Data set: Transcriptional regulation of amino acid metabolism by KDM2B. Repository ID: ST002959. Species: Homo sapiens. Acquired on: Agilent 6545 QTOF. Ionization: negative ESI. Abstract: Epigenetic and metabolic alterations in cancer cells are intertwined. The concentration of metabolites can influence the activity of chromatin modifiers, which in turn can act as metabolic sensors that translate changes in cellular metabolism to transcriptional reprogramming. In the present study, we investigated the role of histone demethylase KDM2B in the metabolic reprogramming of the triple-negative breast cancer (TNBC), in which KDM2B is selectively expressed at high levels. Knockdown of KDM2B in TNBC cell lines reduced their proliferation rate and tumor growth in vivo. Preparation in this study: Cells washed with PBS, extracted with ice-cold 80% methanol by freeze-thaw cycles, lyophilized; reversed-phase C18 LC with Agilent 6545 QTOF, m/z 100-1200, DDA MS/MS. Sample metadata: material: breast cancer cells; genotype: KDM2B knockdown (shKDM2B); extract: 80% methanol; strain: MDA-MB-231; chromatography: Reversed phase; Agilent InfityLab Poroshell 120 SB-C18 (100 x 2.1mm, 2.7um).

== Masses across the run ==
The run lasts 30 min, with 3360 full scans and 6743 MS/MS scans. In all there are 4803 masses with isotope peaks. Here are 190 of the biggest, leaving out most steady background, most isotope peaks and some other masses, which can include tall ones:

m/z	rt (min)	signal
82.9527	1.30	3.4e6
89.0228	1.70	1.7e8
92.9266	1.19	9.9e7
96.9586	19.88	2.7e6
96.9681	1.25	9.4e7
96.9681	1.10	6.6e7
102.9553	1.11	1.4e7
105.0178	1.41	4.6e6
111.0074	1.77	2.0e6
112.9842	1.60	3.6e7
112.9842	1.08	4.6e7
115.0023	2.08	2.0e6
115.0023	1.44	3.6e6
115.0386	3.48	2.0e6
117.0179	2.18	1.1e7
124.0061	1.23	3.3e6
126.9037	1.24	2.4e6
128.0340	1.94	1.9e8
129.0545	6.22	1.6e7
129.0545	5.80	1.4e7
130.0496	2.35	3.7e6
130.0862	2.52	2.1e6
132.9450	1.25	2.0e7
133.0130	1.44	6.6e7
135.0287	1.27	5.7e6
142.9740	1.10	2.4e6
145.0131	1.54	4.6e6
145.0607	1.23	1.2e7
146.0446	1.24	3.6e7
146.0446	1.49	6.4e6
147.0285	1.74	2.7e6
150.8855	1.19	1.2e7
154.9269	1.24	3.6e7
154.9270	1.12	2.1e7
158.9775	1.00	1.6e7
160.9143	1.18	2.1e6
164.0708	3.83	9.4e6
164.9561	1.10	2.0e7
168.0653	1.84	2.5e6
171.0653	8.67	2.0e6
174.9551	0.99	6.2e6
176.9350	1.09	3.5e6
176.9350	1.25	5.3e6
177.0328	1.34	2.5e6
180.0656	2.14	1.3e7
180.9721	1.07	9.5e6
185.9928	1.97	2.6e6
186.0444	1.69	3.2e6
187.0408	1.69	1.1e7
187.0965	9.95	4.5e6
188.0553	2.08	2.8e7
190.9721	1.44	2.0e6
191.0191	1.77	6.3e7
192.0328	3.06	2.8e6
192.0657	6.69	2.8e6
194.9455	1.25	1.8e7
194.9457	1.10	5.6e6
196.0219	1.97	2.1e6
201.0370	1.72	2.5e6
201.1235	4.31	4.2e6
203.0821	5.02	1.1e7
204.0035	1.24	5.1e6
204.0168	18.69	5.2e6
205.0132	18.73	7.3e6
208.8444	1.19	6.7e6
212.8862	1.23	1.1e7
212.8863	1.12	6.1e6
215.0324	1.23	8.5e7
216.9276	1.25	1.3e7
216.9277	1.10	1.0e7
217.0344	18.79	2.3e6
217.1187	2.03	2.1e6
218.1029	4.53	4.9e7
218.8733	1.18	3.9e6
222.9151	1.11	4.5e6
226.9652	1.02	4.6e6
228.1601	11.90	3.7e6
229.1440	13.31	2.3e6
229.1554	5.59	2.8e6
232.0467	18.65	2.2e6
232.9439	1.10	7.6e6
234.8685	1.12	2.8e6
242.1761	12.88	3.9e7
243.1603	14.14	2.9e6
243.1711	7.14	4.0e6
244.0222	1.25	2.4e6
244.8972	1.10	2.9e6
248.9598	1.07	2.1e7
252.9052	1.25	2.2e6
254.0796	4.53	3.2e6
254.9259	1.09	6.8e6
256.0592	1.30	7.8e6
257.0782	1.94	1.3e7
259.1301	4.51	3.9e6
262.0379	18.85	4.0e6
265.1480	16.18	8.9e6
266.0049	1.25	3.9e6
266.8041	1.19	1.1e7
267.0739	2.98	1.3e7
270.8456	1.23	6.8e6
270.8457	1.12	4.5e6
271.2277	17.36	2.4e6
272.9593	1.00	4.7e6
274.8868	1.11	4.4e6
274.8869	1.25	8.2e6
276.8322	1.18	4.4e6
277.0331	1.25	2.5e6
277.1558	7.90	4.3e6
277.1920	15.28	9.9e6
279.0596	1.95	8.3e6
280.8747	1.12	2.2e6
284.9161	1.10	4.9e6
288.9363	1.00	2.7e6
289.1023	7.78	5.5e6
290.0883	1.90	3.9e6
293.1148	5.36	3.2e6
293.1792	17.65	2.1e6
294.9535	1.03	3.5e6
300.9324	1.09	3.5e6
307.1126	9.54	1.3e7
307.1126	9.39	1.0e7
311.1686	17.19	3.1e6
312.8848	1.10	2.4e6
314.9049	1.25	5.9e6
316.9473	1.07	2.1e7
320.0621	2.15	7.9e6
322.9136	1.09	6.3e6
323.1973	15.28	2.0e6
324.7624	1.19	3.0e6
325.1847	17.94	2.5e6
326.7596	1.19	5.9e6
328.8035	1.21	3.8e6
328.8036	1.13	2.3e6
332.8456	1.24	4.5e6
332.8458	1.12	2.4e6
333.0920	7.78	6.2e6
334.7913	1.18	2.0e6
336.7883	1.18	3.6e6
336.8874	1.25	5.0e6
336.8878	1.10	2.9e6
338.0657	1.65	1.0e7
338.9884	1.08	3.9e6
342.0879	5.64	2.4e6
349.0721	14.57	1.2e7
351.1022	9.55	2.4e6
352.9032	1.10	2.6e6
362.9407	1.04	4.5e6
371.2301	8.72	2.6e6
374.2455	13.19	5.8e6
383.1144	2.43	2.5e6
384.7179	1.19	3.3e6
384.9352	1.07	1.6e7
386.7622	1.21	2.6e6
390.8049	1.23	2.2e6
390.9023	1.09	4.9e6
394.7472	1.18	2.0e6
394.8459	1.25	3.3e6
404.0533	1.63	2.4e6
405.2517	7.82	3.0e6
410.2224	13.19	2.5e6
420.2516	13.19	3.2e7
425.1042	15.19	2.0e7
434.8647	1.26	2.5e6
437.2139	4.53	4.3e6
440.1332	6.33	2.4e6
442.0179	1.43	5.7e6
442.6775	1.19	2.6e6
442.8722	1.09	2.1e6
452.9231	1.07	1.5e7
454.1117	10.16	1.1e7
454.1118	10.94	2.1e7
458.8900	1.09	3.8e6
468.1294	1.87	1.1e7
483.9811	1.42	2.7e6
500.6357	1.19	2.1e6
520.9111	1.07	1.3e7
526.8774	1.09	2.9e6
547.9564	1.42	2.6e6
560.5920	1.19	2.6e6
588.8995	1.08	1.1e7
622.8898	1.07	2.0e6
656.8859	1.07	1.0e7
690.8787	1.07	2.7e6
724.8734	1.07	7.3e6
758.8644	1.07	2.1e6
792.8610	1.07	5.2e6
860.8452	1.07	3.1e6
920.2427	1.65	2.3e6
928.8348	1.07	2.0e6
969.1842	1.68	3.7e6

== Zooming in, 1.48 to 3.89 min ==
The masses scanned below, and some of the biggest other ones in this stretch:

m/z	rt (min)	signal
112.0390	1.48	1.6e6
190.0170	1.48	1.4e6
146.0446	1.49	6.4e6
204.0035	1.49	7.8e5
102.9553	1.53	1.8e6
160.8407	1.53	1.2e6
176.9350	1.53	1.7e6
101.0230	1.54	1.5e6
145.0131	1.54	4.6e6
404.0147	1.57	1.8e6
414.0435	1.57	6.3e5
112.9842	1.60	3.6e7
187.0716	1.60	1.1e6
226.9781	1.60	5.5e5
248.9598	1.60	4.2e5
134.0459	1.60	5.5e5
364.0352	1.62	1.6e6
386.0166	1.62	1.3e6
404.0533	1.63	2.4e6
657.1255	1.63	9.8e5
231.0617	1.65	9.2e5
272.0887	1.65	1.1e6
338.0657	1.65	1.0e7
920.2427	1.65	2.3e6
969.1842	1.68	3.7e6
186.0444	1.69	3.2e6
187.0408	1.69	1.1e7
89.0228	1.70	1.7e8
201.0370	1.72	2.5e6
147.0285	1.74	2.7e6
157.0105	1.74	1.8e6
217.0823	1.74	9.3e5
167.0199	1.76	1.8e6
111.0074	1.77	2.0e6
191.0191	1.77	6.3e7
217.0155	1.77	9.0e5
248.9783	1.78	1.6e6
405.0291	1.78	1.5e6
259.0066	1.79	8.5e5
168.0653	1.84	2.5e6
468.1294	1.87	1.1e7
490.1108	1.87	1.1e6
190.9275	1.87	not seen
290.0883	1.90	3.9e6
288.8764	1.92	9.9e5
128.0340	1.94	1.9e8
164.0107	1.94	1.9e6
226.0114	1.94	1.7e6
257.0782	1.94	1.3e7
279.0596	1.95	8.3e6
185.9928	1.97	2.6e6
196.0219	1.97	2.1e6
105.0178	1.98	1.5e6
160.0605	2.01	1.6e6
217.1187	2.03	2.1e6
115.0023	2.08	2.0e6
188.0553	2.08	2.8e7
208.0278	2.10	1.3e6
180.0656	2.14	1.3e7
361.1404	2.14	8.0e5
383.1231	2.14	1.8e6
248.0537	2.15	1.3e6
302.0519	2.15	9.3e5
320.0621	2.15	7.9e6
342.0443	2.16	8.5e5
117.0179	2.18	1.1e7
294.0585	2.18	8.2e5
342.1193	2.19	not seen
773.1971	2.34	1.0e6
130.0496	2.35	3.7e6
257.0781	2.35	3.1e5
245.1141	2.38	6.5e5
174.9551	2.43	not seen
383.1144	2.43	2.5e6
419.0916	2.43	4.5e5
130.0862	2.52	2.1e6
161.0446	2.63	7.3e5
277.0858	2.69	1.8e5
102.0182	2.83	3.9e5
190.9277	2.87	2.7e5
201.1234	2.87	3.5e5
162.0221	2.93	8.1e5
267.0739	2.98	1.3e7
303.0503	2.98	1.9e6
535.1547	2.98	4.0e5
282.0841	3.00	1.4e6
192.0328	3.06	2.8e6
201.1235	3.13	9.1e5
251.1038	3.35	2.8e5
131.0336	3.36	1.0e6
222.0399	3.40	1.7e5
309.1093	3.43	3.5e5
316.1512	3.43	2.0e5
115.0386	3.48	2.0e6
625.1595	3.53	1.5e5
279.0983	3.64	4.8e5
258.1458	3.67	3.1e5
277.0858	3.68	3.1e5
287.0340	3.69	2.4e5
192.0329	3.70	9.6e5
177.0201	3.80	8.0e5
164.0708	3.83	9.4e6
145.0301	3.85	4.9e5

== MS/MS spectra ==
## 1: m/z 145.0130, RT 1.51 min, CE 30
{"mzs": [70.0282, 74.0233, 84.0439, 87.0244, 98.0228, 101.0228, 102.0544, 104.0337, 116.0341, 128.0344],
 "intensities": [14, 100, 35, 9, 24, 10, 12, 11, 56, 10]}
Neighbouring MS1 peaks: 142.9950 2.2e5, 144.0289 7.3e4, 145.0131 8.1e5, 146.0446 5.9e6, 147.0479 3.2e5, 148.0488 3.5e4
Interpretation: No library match. No confident formula. Losses from the precursor: CO2 to 101.0228.

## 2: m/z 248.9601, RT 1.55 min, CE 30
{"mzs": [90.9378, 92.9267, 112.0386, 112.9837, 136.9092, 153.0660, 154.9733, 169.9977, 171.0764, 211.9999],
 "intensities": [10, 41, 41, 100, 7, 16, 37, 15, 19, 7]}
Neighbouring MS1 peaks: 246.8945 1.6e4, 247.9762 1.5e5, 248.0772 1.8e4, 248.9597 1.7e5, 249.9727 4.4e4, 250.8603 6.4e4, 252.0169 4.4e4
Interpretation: Composition C4F6NaO4-; not identified further. This ion alone may not settle the call. Some main peaks are unassigned, so the spectrum may be mixed.

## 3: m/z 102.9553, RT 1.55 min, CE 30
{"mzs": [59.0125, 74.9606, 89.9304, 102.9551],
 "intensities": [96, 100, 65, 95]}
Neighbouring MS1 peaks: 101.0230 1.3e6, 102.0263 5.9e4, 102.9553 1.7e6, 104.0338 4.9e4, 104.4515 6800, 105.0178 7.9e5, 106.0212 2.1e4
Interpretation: Likely inorganic or metal-containing ion. A better scan would help confirm this. Confidence 0.78.

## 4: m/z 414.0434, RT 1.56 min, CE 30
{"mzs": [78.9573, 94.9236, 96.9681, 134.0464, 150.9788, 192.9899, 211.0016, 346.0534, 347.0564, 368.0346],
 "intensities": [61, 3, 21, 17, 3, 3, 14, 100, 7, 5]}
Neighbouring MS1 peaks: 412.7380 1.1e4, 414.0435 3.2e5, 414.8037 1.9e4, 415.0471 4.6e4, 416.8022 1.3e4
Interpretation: [M-H+HCOONa]- of C10H14N5O7P, probably adenosine 5'-monophosphate, Nc1ncnc2c1ncn2C1OC(COP(=O)(O)O)C(O)C1O. Confidence 0.80. Class: Purine nucleotides. This ion alone may not settle the call.
Peaks: 368.0346: C10H12N5NaO7P- (loss of CH2O2) | 346.0534: C10H13N5O7P- (loss of CHNaO2) | 211.0016: C6H4N4O3P- | 96.9681: H2O4P- dihydrogen phosphate

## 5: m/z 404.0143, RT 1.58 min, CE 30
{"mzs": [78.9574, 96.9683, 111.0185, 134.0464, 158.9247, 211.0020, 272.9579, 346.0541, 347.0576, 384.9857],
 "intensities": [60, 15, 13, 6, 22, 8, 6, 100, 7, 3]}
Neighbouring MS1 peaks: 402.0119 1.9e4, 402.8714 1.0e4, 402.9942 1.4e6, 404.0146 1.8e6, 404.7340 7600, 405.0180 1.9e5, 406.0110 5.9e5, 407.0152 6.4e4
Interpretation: Ion formula probably C10H13ClN5NaO7P-. This ion alone may not settle the call. Confidence 0.82.
Peaks: 346.0541: C10H13N5O7P- (loss of ClNa) | 158.9247: CHClO5P- | 111.0185: C4H3N2O2-

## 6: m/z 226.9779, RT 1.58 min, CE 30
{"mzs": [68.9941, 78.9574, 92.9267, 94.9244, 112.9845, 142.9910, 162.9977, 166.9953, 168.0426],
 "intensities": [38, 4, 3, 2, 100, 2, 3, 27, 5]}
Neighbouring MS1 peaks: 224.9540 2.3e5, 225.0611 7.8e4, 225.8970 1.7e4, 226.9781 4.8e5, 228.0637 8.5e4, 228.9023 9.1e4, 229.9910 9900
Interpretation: Ion formula probably C4HF6O4-. Confidence 0.64.
Peaks: 112.9845: C2F3O2-

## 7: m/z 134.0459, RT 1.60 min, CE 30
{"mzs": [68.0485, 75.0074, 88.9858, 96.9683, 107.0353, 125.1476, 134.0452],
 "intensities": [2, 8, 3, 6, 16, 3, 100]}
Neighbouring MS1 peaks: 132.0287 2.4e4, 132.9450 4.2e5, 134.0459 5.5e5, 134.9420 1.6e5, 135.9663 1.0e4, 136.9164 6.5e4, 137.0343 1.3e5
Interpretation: Ion formula probably C4H8NO4-. A better scan would help confirm this.

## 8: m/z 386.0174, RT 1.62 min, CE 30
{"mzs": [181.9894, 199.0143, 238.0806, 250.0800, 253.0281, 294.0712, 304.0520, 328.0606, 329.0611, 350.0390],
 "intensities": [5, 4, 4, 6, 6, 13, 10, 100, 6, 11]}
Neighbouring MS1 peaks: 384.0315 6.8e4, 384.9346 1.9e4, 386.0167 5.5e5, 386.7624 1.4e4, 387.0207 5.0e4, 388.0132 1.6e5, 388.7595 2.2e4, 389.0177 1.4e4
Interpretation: Ion formula probably C9H14N3O10P2-. A better scan would help confirm this. Some main peaks are unassigned, so the spectrum may be mixed.

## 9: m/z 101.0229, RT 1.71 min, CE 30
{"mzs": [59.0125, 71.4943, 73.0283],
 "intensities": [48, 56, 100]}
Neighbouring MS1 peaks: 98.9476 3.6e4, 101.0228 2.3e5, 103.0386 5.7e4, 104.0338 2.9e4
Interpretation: Likely formula C4H6O3 ([M-H]-, ion C4H5O3-). Confidence 0.84.
Candidates for C4H6O3 [M-H]-, with the chance of each: C=C(O)C(=O)CO (in silico): 0.05 | 4-hydroxy-2-oxobutanal, O=CC(=O)CCO: 0.05 | 2-hydroxy-1-(oxiran-2-yl)ethanone, O=C(CO)C1CO1: 0.04 | none of these: 0.86
Peaks: 73.0283: C3H5O2- (loss of CO) | 59.0125: C2H3O2- (loss of C2H2O)

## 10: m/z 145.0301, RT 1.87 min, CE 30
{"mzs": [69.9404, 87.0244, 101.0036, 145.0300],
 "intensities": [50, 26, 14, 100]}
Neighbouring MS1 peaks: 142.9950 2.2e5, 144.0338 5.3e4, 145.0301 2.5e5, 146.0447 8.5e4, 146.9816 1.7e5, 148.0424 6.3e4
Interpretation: Ion formula probably C2H5N6S-.

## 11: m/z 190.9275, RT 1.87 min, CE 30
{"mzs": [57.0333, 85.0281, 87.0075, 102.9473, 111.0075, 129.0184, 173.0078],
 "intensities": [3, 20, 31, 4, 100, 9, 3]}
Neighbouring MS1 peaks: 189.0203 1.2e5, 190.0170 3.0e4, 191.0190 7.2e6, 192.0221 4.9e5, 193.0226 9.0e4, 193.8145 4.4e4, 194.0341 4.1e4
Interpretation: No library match. No confident formula.

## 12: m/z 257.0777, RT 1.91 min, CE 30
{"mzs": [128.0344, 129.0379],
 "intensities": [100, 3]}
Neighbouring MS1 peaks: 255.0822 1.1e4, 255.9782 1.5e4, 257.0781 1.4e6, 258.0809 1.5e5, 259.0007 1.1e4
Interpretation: Composition C10H13N2O6-; not identified further. Confidence 0.99.
Peaks: 128.0344: C5H6NO3-

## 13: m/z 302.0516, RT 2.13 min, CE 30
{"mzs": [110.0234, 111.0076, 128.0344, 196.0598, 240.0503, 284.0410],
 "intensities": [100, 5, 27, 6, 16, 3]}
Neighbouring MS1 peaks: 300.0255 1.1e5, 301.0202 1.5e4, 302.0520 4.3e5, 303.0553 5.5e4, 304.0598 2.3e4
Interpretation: Composition C11H12NO9-; not identified further. Confidence 1.00. Class: Carboxylic acids and derivatives.
Peaks: 240.0503: C10H10NO6- (loss of CH2O3) | 196.0598: C9H10NO4- | 128.0344: C5H6NO3- | 111.0076: C5H3O3- | 110.0234: C5H4NO2-

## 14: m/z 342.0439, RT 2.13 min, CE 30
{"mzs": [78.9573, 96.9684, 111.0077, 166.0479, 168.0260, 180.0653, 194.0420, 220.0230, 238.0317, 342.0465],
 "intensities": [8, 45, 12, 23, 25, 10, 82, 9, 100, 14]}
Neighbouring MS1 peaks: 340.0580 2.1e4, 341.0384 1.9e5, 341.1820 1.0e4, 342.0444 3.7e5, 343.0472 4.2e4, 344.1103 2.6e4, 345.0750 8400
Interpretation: Likely formula C11H15NO10 ([M+Na-2H]-, ion C11H13NNaO10-). Confidence 0.93. Class: Carboxylic acids and derivatives. This ion alone may not settle the call.
Peaks: 238.0317: C8H9NNaO6- | 220.0230: C10H6NO5- | 194.0420: C7H9NNaO4- | 180.0653: C9H10NO3- | 168.0260: C5H7NNaO4- | 166.0479: C6H9NNaO3- | 111.0077: C5H3O3-

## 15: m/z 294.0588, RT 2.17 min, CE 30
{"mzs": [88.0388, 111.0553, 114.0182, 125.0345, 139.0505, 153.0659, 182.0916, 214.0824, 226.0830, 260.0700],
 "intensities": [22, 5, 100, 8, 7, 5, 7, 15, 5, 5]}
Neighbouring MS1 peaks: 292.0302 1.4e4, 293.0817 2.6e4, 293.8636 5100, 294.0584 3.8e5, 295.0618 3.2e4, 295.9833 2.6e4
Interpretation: Composition C9H16N3O4S2-; not identified further. Confidence 0.94. Class: Carboxylic acids and derivatives.
Peaks: 260.0700: C9H14N3O4S- (loss of H2S) | 214.0824: C8H12N3O4- (loss of CH4S2) | 182.0916: C8H12N3O2- | 153.0659: C7H9N2O2- | 139.0505: C6H7N2O2- | 125.0345: C5H5N2O2- | 114.0182: C4H4NO3- | 111.0553: C5H7N2O- | 88.0388: C3H6NO2-

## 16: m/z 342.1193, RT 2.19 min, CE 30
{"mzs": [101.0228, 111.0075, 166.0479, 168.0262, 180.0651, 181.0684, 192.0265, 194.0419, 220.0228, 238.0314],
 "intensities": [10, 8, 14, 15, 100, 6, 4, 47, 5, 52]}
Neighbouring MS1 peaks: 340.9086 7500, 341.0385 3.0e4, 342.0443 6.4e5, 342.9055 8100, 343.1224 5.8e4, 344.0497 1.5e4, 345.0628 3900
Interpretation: Likely formula C15H21NO8 ([M-H]-, ion C15H20NO8-). Confidence 0.95.
Candidates for C15H21NO8 [M-H]-, with the chance of each: beta-Glucopyranosyl-O-tyrosine, NC(Cc1ccc(OC2OC(CO)C(O)C(O)C2O)cc1)C(=O)O: 0.13 | NC(Cc1ccc(O)cc1)C(=O)OC1OC(CO)C(O)C(O)C1O (in silico): 0.04 | NC(Cc1ccc(O)cc1)C(=O)OC(C=O)C(O)C(O)C(O)CO: 0.03 | none of these: 0.80
Peaks: 180.0651: C9H10NO3- | 111.0075: C5H3O3- | 101.0228: C4H5O3-

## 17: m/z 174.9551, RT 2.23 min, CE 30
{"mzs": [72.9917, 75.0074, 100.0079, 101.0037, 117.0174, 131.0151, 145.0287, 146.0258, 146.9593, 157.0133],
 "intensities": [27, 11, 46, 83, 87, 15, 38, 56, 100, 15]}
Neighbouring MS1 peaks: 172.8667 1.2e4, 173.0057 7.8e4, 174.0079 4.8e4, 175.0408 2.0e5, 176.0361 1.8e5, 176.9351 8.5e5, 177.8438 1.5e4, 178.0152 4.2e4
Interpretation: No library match. No confident formula. Losses from the precursor: CO to 146.9593.

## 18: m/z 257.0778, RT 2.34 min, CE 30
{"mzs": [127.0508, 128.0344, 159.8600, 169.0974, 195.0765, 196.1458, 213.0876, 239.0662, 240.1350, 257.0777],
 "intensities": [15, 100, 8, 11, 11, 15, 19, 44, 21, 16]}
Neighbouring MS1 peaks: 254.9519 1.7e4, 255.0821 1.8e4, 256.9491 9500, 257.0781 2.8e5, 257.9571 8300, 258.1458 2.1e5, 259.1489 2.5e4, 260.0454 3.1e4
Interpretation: Composition C10H13N2O6-; not identified further. Confidence 1.00. Class: Carboxylic acids and derivatives.
Peaks: 257.0777: precursor | 239.0662: C10H11N2O5- (loss of H2O) | 195.0765: C9H11N2O3- (loss of CH2O3) | 169.0974: C8H13N2O2- (loss of C2O4) | 128.0344: C5H6NO3- | 127.0508: C5H7N2O2-

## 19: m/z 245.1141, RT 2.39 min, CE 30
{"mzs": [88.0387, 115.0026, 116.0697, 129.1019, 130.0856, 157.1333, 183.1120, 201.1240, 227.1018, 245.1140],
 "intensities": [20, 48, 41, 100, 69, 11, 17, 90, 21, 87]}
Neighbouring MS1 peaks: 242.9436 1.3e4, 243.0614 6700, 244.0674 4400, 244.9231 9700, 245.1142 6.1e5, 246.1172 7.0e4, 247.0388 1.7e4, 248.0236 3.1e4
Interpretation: Likely formula C10H18N2O5 ([M-H]-, ion C10H17N2O5-). Confidence 0.98. Class: Carboxylic acids and derivatives.
Candidates for C10H18N2O5 [M-H]-, with the chance of each: Ile-Asp, CCC(C)C(N)C(=O)NC(CC(=O)O)C(=O)O: 0.25 | Leu-Asp, CC(C)CC(N)C(=O)NC(CC(=O)O)C(=O)O: 0.19 | none of these: 0.56
Peaks: 245.1140: precursor | 227.1018: C10H15N2O4- (loss of H2O) | 183.1120: C9H15N2O2- (loss of CH2O3) | 157.1333: C8H17N2O- (loss of C2O4) | 130.0856: C6H12NO2- | 129.1019: C6H13N2O- | 115.0026: C4H3O4- | 88.0387: C3H6NO2-

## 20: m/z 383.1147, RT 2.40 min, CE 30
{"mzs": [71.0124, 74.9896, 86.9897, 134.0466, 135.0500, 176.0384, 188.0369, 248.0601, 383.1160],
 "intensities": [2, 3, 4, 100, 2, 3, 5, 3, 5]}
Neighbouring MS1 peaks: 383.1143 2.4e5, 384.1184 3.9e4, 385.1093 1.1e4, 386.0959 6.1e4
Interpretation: [M-H]-, C14H20N6O5S, Nc1ncnc2c1ncn2C1OC(CSCCC(N)C(=O)O)C(O)C1O, S-adenosylhomocysteine [level 2]. Belongs to Nucleosides, nucleotides, and analogues / 5-deoxyribonucleosides.
Peaks: 383.1160: precursor | 248.0601: C10H10N5OS- | 188.0369: C7H10NO3S- | 134.0466: C5H4N5- deprotonated adenine | 86.9897: C3H3OS- | 74.9896: C2H3OS- | 71.0124: C3H3O2-

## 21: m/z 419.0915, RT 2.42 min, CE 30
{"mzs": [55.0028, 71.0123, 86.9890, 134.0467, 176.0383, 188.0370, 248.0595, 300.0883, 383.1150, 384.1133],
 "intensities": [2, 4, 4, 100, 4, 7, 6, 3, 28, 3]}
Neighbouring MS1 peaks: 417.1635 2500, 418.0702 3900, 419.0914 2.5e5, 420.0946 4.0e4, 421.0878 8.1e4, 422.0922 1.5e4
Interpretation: Comes out with scan 20, and the two masses fit one molecule, C14H20N6O5S, as [M-H]- there and [M+Cl]- here. C14H20N6O5S, seen as [M+Cl]-; assigned to S-adenosylhomocysteine, Nc1ncnc2c1ncn2C1OC(CSCCC(N)C(=O)O)C(O)C1O. Confidence 0.97. Class: 5'-deoxyribonucleosides.
Candidates for C14H20N6O5S [M+Cl]-, with the chance of each: S-adenosylhomocysteine, Nc1ncnc2c1ncn2C1OC(CSCCC(N)C(=O)O)C(O)C1O: 0.97 | none of these: 0.03
Peaks: 248.0595: C10H10N5OS- | 134.0467: C5H4N5- deprotonated adenine

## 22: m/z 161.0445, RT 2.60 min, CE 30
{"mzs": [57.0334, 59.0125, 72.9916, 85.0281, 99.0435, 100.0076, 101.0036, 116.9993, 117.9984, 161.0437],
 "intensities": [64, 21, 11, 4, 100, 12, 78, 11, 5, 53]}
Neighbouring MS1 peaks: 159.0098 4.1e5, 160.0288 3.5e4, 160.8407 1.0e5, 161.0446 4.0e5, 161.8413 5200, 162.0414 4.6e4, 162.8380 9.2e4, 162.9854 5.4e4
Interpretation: Composition C6H9O5-; not identified further. Confidence 0.92.
Peaks: 161.0437: precursor | 99.0435: C5H7O2- (loss of CH2O3) | 72.9916: C2HO3- (loss of C4H8O2) | 59.0125: C2H3O2- | 57.0334: C3H5O-

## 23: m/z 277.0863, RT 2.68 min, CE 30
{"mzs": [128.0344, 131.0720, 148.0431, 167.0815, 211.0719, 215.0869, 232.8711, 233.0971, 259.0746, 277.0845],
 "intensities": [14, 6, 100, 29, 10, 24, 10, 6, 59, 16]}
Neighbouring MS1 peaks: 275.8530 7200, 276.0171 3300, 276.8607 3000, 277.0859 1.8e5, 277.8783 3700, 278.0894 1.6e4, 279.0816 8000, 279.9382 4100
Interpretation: Tentative: gamma-Glutamylmethionine (C10H18N2O5S, [M-H]-), CSCCC(NC(=O)CCC(N)C(=O)O)C(=O)O, or a close isomer. (Carboxylic acids and derivatives).
Peaks: 277.0845: precursor | 259.0746: C10H15N2O4S- (loss of H2O) | 167.0815: C8H11N2O2- | 148.0431: C5H10NO2S- | 128.0344: C5H6NO3-

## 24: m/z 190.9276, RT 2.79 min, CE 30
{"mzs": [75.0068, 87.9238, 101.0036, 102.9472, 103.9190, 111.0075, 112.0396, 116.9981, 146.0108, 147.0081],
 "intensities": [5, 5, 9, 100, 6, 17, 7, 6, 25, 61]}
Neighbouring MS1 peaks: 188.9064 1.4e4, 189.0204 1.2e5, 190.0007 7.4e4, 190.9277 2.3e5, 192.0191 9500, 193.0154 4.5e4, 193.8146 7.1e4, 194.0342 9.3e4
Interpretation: Likely inorganic or metal-containing ion. A better scan would help confirm this. Confidence 0.78.

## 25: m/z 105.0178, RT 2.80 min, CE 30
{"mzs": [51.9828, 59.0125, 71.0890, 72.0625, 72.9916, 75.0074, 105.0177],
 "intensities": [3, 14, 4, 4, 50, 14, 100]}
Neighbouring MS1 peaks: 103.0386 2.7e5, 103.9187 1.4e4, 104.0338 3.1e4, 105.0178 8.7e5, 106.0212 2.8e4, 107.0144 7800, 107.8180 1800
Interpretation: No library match. No confident formula. Losses from the precursor: CH2O to 75.0074, CH4O to 72.9916, CH2O2 to 59.0125.

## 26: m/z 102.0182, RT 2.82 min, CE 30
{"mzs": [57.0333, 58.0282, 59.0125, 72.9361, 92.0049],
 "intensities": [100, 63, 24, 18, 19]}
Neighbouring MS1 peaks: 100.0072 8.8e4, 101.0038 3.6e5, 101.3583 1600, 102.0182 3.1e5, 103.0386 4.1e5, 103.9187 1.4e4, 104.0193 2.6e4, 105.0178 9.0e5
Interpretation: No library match. No confident formula. Losses from the precursor: HNCO to 59.0125, CO2 to 58.0282.

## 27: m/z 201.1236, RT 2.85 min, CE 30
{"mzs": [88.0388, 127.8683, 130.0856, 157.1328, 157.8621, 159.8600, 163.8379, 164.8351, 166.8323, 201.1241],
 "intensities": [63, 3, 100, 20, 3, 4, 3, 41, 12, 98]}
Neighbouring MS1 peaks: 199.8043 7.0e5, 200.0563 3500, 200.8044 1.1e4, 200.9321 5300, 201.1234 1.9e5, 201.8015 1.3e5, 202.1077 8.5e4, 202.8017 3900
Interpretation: Likely formula C9H18N2O3 ([M-H]-, ion C9H17N2O3-). Confidence 0.85. Class: Carboxylic acids and derivatives. A better scan would help confirm this.
Peaks: 201.1241: precursor | 157.1328: C8H17N2O- (loss of CO2) | 130.0856: C6H12NO2- (loss of C3H5NO) | 88.0388: C3H6NO2-

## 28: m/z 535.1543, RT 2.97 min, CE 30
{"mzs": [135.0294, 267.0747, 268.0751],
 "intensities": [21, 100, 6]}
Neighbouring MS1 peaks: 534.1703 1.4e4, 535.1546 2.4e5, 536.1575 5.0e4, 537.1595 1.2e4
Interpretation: Composition C20H23N8O10-; not identified further. Confidence 0.99. Class: Purine nucleosides.
Peaks: 267.0747: C15H11N2O3-

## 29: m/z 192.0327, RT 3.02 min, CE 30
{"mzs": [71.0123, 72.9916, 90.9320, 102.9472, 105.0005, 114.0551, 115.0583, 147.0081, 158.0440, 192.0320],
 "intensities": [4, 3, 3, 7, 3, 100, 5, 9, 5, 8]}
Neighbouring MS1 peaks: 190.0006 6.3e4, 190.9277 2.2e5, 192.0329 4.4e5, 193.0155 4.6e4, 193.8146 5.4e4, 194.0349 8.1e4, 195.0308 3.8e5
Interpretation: Composition C6H10NO4S-; not identified further. Confidence 1.00. Class: Carboxylic acids and derivatives.
Peaks: 192.0320: precursor | 158.0440: C6H8NO4- (loss of H2S) | 114.0551: C5H8NO2- (loss of CH2O2S)

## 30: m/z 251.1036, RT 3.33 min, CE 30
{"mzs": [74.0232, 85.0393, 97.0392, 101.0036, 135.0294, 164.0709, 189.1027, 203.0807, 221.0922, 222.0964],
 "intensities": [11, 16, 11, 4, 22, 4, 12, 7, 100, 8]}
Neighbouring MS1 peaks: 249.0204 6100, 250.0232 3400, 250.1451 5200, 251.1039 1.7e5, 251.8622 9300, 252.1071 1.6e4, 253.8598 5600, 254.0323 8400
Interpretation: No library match. Formula candidates: C12H15N2O4-, score 0.60. Top candidate: [M-H]- of C12H16N2O4. Under C12H15N2O4-: assigned ions: 221.0922 C11H13N2O3-, 203.0807 C11H11N2O2-, 189.1027 C11H13N2O-, 164.0709 C9H10NO2-, 97.0392 C4H5N2O-, 85.0393 C3H5N2O-. Losses from the precursor: CH2O to 221.0922.

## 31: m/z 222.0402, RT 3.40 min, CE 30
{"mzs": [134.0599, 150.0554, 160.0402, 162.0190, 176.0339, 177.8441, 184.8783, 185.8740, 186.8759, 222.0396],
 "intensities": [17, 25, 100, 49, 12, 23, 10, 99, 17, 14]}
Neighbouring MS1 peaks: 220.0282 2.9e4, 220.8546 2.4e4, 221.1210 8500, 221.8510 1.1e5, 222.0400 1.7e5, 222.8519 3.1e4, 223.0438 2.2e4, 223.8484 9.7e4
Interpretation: Composition C10H8NO5-; not identified further.

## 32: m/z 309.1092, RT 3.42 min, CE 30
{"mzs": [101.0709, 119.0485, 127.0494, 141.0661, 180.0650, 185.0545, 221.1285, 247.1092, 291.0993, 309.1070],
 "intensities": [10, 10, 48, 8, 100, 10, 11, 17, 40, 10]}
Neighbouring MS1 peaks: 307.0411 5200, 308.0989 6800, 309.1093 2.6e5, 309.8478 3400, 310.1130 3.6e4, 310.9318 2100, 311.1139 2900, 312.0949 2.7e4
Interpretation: Tentatively Glutamyltyrosine, NC(CCC(=O)NC(Cc1ccc(O)cc1)C(=O)O)C(=O)O or a related isomer (C14H18N2O6, [M-H]-). The call may need more than this one scan. Confidence 0.65.
Candidates for C14H18N2O6 [M-H]-, with the chance of each: Glutamyltyrosine, NC(CCC(=O)NC(Cc1ccc(O)cc1)C(=O)O)C(=O)O: 0.35 | alpha-Glutamyl-Tyrosine, NC(CCC(=O)O)C(=O)NC(Cc1ccc(O)cc1)C(=O)O: 0.09 | tyrosylglutamic acid, NC(Cc1ccc(O)cc1)C(=O)NC(CCC(=O)O)C(=O)O: 0.03 | none of these: 0.53
Peaks: 309.1070: precursor | 221.1285: C12H17N2O2- (loss of C2O4) | 185.0545: C7H9N2O4- | 180.0650: C9H10NO3- | 141.0661: C6H9N2O2- | 127.0494: C5H7N2O2- | 119.0485: C8H7O- | 101.0709: C4H9N2O-

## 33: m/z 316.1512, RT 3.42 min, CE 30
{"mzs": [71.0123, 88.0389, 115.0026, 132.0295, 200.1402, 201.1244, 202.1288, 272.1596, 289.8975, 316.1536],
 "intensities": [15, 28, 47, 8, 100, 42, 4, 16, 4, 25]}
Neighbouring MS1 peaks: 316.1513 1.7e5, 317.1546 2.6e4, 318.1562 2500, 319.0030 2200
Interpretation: Composition C13H22N3O6-; not identified further. Confidence 1.00.
Peaks: 272.1596: C12H22N3O4- (loss of CO2) | 132.0295: C4H6NO4- | 115.0026: C4H3O4- | 88.0389: C3H6NO2-

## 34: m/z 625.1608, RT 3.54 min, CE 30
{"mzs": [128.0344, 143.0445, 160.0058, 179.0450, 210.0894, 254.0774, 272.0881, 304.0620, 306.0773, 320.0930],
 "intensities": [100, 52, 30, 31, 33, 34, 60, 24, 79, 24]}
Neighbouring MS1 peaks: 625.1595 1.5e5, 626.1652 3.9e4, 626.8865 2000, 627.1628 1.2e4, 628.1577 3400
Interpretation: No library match. No confident formula.

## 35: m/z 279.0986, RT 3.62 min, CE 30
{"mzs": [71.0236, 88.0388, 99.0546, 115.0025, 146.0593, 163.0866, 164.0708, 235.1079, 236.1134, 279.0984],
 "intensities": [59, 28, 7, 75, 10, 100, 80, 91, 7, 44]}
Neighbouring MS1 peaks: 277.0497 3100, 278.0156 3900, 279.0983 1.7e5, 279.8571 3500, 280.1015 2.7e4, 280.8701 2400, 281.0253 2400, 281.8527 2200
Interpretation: Composition C13H15N2O5-; not identified further. Confidence 1.00. Class: Carboxylic acids and derivatives.
Peaks: 279.0984: precursor | 235.1079: C12H15N2O3- (loss of CO2) | 164.0708: C9H10NO2- | 163.0866: C9H11N2O- | 146.0593: C9H8NO- | 115.0025: C4H3O4- | 88.0388: C3H6NO2-

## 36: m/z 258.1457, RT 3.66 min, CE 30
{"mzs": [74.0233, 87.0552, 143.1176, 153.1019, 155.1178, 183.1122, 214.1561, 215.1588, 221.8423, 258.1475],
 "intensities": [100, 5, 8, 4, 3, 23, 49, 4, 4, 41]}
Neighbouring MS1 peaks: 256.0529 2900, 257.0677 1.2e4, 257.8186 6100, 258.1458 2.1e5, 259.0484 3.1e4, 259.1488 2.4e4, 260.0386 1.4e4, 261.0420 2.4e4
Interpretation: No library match. No confident formula. Losses from the precursor: C2H5NO2 to 183.1122.

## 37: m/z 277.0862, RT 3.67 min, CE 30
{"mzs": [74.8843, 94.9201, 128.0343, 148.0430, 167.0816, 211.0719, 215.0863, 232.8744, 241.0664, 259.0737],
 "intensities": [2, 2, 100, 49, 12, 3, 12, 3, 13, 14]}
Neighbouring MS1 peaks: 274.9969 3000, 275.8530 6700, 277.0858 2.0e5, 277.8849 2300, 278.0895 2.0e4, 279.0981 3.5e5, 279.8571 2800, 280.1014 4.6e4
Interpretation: C10H18N2O5S, seen as [M-H]-. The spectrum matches gamma-Glutamylmethionine, C(CC(=O)NC(CCSC)C(=O)O)C(N)C(=O)O (MSI level 2). Isomers are not excluded. Class: Organic acids and derivatives > Carboxylic acids and derivatives.
Peaks: 259.0737: C10H15N2O4S- (loss of H2O) | 167.0816: C8H11N2O2- | 148.0430: C5H10NO2S- from *NC(CCSC)C(=O)O | 128.0343: C5H6NO3- from *C(=O)CCC(N)C(=O)O

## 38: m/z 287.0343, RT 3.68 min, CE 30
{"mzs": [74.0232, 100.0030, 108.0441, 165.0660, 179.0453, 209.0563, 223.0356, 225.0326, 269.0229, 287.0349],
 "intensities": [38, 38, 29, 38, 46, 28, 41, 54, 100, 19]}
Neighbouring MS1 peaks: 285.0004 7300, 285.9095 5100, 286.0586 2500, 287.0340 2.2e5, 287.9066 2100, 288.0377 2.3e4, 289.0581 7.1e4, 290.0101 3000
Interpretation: Likely metal adduct ion. Confidence 0.62.

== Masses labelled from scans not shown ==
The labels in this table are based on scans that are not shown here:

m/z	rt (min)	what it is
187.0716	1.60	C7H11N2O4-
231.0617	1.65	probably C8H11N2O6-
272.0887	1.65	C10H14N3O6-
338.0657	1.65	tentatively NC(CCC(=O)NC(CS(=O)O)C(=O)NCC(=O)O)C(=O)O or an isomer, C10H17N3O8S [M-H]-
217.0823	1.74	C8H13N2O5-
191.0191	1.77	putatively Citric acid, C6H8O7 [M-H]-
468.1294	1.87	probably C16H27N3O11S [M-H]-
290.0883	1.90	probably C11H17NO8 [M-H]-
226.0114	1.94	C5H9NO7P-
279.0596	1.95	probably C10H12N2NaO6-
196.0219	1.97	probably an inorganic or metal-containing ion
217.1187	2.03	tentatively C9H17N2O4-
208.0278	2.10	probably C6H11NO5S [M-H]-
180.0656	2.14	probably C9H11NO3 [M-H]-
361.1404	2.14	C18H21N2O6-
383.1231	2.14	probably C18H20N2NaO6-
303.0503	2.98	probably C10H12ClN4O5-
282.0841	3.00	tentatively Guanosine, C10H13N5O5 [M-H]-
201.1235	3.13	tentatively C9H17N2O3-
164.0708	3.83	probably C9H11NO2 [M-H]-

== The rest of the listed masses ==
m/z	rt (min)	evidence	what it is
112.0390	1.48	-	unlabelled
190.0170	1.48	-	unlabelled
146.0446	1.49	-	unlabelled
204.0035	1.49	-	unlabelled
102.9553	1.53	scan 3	probably an inorganic or metal-containing ion
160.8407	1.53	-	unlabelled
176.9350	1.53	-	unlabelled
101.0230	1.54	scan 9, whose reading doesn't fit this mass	unlabelled
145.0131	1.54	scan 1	unlabelled
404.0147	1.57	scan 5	tentatively C10H13ClN5NaO7P-
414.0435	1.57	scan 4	likely adenosine 5'-monophosphate, C10H14N5O7P [M-H+HCOONa]-
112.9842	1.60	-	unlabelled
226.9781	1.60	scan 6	tentatively C4HF6O4-
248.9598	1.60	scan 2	probably C4F6NaO4- (the spectrum may be mixed)
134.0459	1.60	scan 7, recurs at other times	tentatively C4H8NO4- (perhaps background, or a peak's tail)
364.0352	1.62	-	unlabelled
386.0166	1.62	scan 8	tentatively C9H14N3O10P2- (the spectrum may be mixed)
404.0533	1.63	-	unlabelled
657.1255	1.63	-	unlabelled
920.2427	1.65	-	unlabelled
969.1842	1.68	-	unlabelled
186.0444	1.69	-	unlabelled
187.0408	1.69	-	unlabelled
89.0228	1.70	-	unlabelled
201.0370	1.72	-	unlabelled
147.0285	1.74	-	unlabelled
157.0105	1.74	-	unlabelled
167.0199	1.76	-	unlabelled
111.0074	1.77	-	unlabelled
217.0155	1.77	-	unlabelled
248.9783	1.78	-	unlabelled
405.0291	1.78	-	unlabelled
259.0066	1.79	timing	probably [M-H+HCOONa]- of the molecule that gives 191.0191 (putatively Citric acid)
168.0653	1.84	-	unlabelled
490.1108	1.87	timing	probably [M+Na-2H]- of the molecule that gives 468.1294 (C16H27N3O11S)
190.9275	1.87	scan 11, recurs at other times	unlabelled (perhaps background, or a peak's tail)
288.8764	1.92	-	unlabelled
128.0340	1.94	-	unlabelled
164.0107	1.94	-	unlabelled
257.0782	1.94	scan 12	C10H13N2O6-
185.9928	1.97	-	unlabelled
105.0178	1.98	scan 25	unlabelled
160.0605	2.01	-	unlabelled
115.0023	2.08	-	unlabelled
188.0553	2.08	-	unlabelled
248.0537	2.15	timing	probably [M-H+HCOONa]- of the molecule that gives 180.0656 (C9H11NO3)
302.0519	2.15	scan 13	C11H12NO9-
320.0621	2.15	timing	probably [M-H]- of the molecule that gives 342.0443 (C11H15NO10)
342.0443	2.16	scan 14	probably C11H15NO10 [M+Na-2H]-
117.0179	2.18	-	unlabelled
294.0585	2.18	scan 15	C9H16N3O4S2-
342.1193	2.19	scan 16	probably C15H21NO8 [M-H]- (not in the survey scan, so doubtful)
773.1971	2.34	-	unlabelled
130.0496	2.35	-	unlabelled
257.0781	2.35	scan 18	C10H13N2O6-
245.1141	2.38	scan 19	probably C10H18N2O5 [M-H]-
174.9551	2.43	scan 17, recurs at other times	unlabelled (perhaps background, or a peak's tail)
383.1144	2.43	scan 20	putatively S-adenosylhomocysteine, C14H20N6O5S [M-H]-
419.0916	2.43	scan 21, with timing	probably [M+Cl]- of the molecule that gives 383.1144 (putatively S-adenosylhomocysteine)
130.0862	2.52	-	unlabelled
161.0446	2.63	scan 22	C6H9O5-
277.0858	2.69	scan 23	tentatively gamma-Glutamylmethionine or an isomer, C10H18N2O5S [M-H]-
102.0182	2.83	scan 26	unlabelled
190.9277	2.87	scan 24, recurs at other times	probably an inorganic or metal-containing ion (perhaps background, or a peak's tail)
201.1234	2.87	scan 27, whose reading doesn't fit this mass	unlabelled
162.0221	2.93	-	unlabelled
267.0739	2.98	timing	probably [M-H]- of the molecule that gives 303.0503 (C10H12N4O5)
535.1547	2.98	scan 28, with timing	probably [2M-H]- of the molecule that gives 303.0503 (C10H12N4O5)
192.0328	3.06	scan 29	C6H10NO4S-
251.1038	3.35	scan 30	unlabelled
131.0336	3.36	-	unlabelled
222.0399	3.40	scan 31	probably C10H8NO5-
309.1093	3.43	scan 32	tentatively Glutamyltyrosine or an isomer, C14H18N2O6 [M-H]-
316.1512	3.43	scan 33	C13H22N3O6-
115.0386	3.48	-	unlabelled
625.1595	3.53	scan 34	unlabelled
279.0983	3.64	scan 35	C13H15N2O5-
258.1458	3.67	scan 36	unlabelled
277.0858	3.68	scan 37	putatively gamma-Glutamylmethionine, C10H18N2O5S [M-H]-
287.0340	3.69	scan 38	probably a metal adduct ion
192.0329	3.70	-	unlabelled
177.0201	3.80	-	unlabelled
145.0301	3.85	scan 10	tentatively C2H5N6S-

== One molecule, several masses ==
- At 1.77 min, 2 masses probably come from one molecule, putatively Citric acid (C6H8O7): 191.0191 [M-H]- and 259.0066 [M-H+HCOONa]-.
- At 1.87 min, 2 masses probably come from one molecule, C16H27N3O11S: 468.1294 [M-H]- and 490.1108 [M+Na-2H]-.
- At 2.14 min, 2 masses probably come from one molecule, C9H11NO3: 180.0656 [M-H]- and 248.0537 [M-H+HCOONa]-.
- At 2.16 min, 2 masses probably come from one molecule, C11H15NO10: 342.0443 [M+Na-2H]- and 320.0621 [M-H]-.
- At 2.43 min, 2 masses probably come from one molecule, putatively S-adenosylhomocysteine (C14H20N6O5S): 383.1144 [M-H]- and 419.0916 [M+Cl]-.
- At 2.98 min, 3 masses probably come from one molecule, C10H12N4O5: 303.0503 [M+Cl]-, 267.0739 [M-H]- and 535.1547 [2M-H]-.